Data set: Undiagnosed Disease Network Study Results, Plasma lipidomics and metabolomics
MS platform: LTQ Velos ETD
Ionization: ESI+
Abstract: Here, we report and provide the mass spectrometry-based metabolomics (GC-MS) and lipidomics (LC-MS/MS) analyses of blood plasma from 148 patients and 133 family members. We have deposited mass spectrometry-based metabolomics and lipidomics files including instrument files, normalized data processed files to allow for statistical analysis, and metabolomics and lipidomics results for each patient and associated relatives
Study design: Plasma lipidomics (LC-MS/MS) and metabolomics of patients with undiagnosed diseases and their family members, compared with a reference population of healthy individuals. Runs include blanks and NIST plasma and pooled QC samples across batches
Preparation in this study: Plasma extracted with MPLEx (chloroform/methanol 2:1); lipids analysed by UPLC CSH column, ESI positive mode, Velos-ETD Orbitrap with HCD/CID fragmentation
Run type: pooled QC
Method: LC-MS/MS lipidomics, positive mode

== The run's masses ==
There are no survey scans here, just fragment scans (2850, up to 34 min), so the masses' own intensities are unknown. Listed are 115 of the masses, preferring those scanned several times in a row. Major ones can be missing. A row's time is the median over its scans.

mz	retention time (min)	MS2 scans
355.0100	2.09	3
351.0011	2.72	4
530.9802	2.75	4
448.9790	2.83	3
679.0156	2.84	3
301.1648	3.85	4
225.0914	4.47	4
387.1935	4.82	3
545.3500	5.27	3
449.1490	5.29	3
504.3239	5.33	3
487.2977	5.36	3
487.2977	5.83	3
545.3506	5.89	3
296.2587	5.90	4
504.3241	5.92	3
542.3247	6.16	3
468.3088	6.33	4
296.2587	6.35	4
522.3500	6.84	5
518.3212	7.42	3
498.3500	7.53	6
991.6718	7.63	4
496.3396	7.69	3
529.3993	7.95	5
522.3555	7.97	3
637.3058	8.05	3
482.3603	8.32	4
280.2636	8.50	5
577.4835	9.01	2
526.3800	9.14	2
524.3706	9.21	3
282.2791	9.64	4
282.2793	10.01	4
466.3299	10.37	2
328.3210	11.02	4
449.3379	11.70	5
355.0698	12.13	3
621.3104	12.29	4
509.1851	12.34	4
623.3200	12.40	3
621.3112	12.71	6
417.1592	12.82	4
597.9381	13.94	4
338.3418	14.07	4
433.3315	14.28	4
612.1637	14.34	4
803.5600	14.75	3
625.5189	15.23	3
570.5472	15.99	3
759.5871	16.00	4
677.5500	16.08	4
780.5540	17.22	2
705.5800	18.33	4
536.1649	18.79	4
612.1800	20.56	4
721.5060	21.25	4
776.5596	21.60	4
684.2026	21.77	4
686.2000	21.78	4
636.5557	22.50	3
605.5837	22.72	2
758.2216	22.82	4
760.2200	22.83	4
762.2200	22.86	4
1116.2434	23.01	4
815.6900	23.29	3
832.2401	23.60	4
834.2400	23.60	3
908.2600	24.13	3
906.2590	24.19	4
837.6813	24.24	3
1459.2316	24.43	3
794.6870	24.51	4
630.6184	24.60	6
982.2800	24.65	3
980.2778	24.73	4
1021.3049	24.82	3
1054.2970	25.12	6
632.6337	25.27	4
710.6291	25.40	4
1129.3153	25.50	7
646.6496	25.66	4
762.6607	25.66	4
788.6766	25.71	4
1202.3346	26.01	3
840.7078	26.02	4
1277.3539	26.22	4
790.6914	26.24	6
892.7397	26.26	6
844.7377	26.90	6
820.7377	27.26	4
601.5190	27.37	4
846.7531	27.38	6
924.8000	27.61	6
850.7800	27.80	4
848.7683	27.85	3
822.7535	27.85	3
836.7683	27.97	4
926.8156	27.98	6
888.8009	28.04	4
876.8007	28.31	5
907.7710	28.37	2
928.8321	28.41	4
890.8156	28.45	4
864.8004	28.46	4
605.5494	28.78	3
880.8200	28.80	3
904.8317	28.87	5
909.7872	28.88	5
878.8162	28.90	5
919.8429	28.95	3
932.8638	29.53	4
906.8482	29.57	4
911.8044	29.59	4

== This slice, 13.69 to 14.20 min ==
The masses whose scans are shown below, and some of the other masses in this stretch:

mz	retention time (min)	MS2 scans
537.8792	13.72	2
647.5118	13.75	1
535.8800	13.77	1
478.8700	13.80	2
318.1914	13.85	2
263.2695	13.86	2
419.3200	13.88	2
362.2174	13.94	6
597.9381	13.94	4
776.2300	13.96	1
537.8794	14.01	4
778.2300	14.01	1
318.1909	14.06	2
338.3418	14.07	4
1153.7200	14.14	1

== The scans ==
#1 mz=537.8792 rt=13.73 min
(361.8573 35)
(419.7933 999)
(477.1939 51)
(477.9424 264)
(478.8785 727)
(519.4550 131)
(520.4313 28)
Reads as inorganic or metal-containing ion. A better scan would help confirm this. (p = 0.78)

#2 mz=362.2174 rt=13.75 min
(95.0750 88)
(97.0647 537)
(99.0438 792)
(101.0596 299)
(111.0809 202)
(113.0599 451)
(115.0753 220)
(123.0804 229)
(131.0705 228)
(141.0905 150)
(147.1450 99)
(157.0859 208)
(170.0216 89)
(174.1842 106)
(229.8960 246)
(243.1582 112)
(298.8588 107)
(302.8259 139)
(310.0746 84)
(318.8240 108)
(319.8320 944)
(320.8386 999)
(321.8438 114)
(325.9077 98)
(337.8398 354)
Likely formula C17H28O7 ([M+NH4]+, ion C17H32NO7+). A better scan would help confirm this. (p = 0.75).
Peak formulas, by exact mass: 243.1582 C13H23O4+; 157.0859 C8H13O3+; 141.0905 C8H13O2+; 131.0705 C6H11O3+; 123.0804 C8H11O+; 115.0753 C6H11O2+; 113.0599 C6H9O2+; 111.0809 C7H11O+; 101.0596 C5H9O2+; 99.0438 C5H7O2+; 97.0647 C6H9O+

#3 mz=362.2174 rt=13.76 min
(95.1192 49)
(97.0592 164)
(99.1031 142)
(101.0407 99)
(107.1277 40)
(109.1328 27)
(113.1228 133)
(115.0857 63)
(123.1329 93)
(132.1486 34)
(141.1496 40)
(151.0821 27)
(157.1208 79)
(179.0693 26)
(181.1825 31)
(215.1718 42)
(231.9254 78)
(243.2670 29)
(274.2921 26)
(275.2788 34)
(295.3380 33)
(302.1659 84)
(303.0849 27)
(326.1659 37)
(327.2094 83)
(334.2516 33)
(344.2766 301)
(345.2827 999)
Composition C17H32NO7+; not identified further. A better scan would help confirm this.

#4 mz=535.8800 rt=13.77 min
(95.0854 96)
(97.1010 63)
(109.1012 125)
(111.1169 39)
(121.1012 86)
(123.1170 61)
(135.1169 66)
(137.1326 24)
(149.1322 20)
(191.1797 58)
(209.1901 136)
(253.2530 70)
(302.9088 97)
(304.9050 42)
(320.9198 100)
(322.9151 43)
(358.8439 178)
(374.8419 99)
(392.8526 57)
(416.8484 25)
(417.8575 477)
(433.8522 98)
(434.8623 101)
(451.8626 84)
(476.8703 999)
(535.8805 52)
Reads as inorganic or metal-containing ion. (p = 0.80)

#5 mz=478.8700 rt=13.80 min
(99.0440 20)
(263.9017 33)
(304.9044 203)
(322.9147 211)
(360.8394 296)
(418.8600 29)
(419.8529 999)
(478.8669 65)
Reads as inorganic or metal-containing ion. (p = 0.80)

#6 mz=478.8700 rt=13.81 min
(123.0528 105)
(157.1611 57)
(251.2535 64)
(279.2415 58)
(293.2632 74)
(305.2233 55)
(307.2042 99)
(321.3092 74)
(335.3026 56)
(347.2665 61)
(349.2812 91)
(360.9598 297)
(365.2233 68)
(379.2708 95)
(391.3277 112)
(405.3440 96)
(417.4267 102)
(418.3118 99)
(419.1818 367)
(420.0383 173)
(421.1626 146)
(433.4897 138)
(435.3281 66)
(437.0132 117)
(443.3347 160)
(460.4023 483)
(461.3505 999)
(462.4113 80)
Reads as inorganic or metal-containing ion. A better scan would help confirm this. (p = 0.78)

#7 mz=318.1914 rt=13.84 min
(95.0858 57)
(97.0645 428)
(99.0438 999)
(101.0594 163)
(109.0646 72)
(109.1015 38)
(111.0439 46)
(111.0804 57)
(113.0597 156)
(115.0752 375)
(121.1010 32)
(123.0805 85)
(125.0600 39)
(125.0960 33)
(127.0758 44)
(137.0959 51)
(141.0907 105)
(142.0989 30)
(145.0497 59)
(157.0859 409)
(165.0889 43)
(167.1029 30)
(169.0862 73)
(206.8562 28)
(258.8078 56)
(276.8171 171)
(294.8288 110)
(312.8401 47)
Likely formula C15H24O6 ([M+NH4]+, ion C15H28NO6+). (p = 0.86).
Peak formulas, by exact mass: 169.0862 C9H13O3+; 157.0859 C8H13O3+; 145.0497 C6H9O4+; 141.0907 C8H13O2+; 137.0959 C9H13O+; 127.0758 C7H11O2+; 123.0805 C8H11O+; 115.0752 C6H11O2+; 113.0597 C6H9O2+; 111.0804 C7H11O+; 111.0439 C6H7O2+; 109.0646 C7H9O+; 101.0594 C5H9O2+; 99.0438 C5H7O2+; 97.0645 C6H9O+; 95.0858 C7H11+
Chance of each structure for C15H24O6 [M+NH4]+: CC=COC1C(C2COC(C)(C)O2)OC2OC(C)(C)OC21 (11%); not listed (89%)

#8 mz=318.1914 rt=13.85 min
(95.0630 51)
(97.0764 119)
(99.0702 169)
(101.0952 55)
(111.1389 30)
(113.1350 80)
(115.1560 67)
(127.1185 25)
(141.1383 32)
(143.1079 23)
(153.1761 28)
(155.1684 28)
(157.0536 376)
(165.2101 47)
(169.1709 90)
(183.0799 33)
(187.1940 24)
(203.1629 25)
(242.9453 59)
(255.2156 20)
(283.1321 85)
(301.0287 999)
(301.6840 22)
Composition C15H28NO6+; not identified further. A better scan would help confirm this. Much of the strong signal is not assigned to this ion.

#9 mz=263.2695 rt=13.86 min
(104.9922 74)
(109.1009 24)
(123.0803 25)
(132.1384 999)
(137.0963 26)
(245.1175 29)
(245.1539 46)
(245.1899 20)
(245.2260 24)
Tentative composition C14H35N2O2+. (p = 0.74).
Peak formulas, by exact mass: 132.1384 C7H18NO+

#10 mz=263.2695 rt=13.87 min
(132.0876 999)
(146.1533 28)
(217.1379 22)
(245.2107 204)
Tentative composition C14H35N2O2+. A better scan would help confirm this. Much of the strong signal is not assigned to this ion.

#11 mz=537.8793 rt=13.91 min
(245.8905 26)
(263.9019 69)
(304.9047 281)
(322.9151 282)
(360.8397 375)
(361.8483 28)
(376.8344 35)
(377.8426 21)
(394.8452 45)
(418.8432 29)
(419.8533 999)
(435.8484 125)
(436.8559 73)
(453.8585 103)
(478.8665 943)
Reads as inorganic or metal-containing ion. (p = 0.80)

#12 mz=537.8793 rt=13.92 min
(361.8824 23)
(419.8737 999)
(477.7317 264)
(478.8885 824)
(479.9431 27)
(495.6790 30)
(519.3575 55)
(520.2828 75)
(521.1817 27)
Reads as inorganic or metal-containing ion. A better scan would help confirm this. (p = 0.78)

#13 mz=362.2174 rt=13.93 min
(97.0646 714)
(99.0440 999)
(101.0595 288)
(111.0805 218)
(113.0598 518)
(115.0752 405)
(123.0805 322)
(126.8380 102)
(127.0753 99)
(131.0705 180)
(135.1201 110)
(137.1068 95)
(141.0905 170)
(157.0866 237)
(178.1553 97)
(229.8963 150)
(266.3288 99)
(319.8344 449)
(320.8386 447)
Likely formula C17H28O7 ([M+NH4]+, ion C17H32NO7+). A better scan would help confirm this. (p = 0.75).
Peak formulas, by exact mass: 157.0866 C8H13O3+; 141.0905 C8H13O2+; 131.0705 C6H11O3+; 127.0753 C7H11O2+; 123.0805 C8H11O+; 115.0752 C6H11O2+; 113.0598 C6H9O2+; 111.0805 C7H11O+; 101.0595 C5H9O2+; 99.0440 C5H7O2+; 97.0646 C6H9O+

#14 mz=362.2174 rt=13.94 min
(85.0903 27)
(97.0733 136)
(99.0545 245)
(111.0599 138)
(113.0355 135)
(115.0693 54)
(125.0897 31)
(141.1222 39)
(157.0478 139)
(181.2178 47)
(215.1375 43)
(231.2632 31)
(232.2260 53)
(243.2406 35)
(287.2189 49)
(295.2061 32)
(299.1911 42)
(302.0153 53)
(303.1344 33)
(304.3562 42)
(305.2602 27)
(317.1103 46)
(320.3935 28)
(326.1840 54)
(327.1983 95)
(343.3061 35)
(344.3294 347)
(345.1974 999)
Composition C17H32NO7+; not identified further. A better scan would help confirm this.

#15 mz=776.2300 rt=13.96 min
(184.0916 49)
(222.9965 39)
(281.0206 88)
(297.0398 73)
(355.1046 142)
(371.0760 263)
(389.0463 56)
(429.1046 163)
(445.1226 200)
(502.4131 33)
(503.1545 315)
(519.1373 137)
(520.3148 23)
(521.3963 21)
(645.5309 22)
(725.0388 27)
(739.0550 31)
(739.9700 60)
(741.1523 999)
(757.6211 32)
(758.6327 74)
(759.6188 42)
Reads as siloxane background ion. A better scan would help confirm this. (p = 0.93)

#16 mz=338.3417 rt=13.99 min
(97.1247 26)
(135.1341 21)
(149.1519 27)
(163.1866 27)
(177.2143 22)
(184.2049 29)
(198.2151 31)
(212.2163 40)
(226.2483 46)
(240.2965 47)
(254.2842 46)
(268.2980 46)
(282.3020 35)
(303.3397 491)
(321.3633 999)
Composition C22H44NO+; not identified further. A better scan would help confirm this. Much of the strong signal is not assigned to this ion.

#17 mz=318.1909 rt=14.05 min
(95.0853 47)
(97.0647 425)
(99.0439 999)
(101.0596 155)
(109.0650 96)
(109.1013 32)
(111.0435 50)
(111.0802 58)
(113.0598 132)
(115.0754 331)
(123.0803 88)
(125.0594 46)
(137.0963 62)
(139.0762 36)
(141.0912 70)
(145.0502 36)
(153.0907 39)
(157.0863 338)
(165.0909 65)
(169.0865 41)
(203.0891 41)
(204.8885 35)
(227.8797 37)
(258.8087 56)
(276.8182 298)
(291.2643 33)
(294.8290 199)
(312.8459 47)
Likely formula C15H24O6 ([M+NH4]+, ion C15H28NO6+). (p = 0.86).
Peak formulas, by exact mass: 169.0865 C9H13O3+; 165.0909 C10H13O2+; 157.0863 C8H13O3+; 141.0912 C8H13O2+; 137.0963 C9H13O+; 125.0594 C7H9O2+; 123.0803 C8H11O+; 115.0754 C6H11O2+; 113.0598 C6H9O2+; 111.0802 C7H11O+; 111.0435 C6H7O2+; 109.0650 C7H9O+; 101.0596 C5H9O2+; 99.0439 C5H7O2+; 97.0647 C6H9O+; 95.0853 C7H11+
Chance of each structure for C15H24O6 [M+NH4]+: CC=COC1C(C2COC(C)(C)O2)OC2OC(C)(C)OC21 (11%); not listed (89%)

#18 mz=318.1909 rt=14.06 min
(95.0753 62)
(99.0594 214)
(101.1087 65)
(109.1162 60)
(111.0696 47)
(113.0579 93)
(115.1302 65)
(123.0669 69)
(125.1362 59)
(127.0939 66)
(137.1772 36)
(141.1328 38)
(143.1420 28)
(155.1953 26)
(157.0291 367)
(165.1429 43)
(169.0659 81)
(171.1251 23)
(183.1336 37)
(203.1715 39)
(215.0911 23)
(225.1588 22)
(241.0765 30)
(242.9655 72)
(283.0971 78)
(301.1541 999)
Composition C15H28NO6+; not identified further. A better scan would help confirm this.

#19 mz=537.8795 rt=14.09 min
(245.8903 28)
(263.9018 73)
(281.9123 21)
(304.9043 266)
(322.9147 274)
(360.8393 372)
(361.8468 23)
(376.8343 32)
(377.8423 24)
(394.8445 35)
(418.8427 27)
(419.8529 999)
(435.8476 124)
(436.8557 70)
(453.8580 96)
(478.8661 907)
Reads as inorganic or metal-containing ion. (p = 0.80)

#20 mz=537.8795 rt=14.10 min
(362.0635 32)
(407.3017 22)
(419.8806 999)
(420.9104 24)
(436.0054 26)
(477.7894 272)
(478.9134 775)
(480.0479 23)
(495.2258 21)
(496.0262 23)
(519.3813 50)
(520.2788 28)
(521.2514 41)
Reads as inorganic or metal-containing ion. (p = 0.80)

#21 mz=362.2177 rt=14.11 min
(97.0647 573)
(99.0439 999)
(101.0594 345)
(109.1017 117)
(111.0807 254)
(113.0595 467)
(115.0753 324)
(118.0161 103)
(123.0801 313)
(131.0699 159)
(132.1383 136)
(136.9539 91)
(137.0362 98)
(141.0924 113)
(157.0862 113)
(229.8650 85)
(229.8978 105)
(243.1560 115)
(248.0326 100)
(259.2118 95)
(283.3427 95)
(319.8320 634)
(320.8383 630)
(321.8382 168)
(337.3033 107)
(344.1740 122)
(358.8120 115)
Likely formula C17H28O7 ([M+NH4]+, ion C17H32NO7+). A better scan would help confirm this. (p = 0.74).
Peak formulas, by exact mass: 157.0862 C8H13O3+; 131.0699 C6H11O3+; 123.0801 C8H11O+; 115.0753 C6H11O2+; 113.0595 C6H9O2+; 111.0807 C7H11O+; 109.1017 C8H13+; 101.0594 C5H9O2+; 99.0439 C5H7O2+; 97.0647 C6H9O+

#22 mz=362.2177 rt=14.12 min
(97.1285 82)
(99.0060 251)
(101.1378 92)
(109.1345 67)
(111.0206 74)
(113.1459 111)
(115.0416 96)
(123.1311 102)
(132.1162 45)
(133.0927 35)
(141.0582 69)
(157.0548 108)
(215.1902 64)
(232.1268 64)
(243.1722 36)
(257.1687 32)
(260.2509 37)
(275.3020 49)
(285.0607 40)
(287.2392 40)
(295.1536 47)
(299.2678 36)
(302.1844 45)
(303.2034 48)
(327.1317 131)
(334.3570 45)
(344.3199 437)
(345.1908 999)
Tentative composition C17H32NO7+. A better scan would help confirm this.

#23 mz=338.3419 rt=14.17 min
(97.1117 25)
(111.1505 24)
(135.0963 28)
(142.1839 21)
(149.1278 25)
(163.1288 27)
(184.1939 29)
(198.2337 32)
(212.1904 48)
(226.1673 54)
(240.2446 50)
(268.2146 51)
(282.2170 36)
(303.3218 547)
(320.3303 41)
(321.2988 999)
Tentative composition C22H44NO+. A better scan would help confirm this. Much of the strong signal is not assigned to this ion.

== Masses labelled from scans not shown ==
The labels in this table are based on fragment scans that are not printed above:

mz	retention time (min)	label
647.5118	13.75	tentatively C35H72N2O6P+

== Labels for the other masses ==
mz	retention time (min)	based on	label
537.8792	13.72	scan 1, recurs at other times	probably an inorganic or metal-containing ion (perhaps background, or a peak's tail)
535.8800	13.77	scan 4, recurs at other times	probably an inorganic or metal-containing ion (perhaps background, or a peak's tail)
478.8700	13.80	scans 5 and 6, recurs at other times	probably an inorganic or metal-containing ion (perhaps background, or a peak's tail)
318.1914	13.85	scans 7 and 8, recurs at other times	probably C15H24O6 [M+NH4]+ (perhaps background, or a peak's tail)
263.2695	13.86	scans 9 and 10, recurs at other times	tentatively C14H35N2O2+ (perhaps background, or a peak's tail)
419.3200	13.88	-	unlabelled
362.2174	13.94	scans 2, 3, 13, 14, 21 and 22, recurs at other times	probably C17H28O7 [M+NH4]+ (perhaps background, or a peak's tail)
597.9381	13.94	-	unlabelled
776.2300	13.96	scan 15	probably a siloxane background ion
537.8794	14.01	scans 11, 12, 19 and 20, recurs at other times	probably an inorganic or metal-containing ion (perhaps background, or a peak's tail)
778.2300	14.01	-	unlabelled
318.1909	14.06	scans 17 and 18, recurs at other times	probably C15H24O6 [M+NH4]+ (perhaps background, or a peak's tail)
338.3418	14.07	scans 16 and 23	probably C22H44NO+ (the spectrum may be mixed)
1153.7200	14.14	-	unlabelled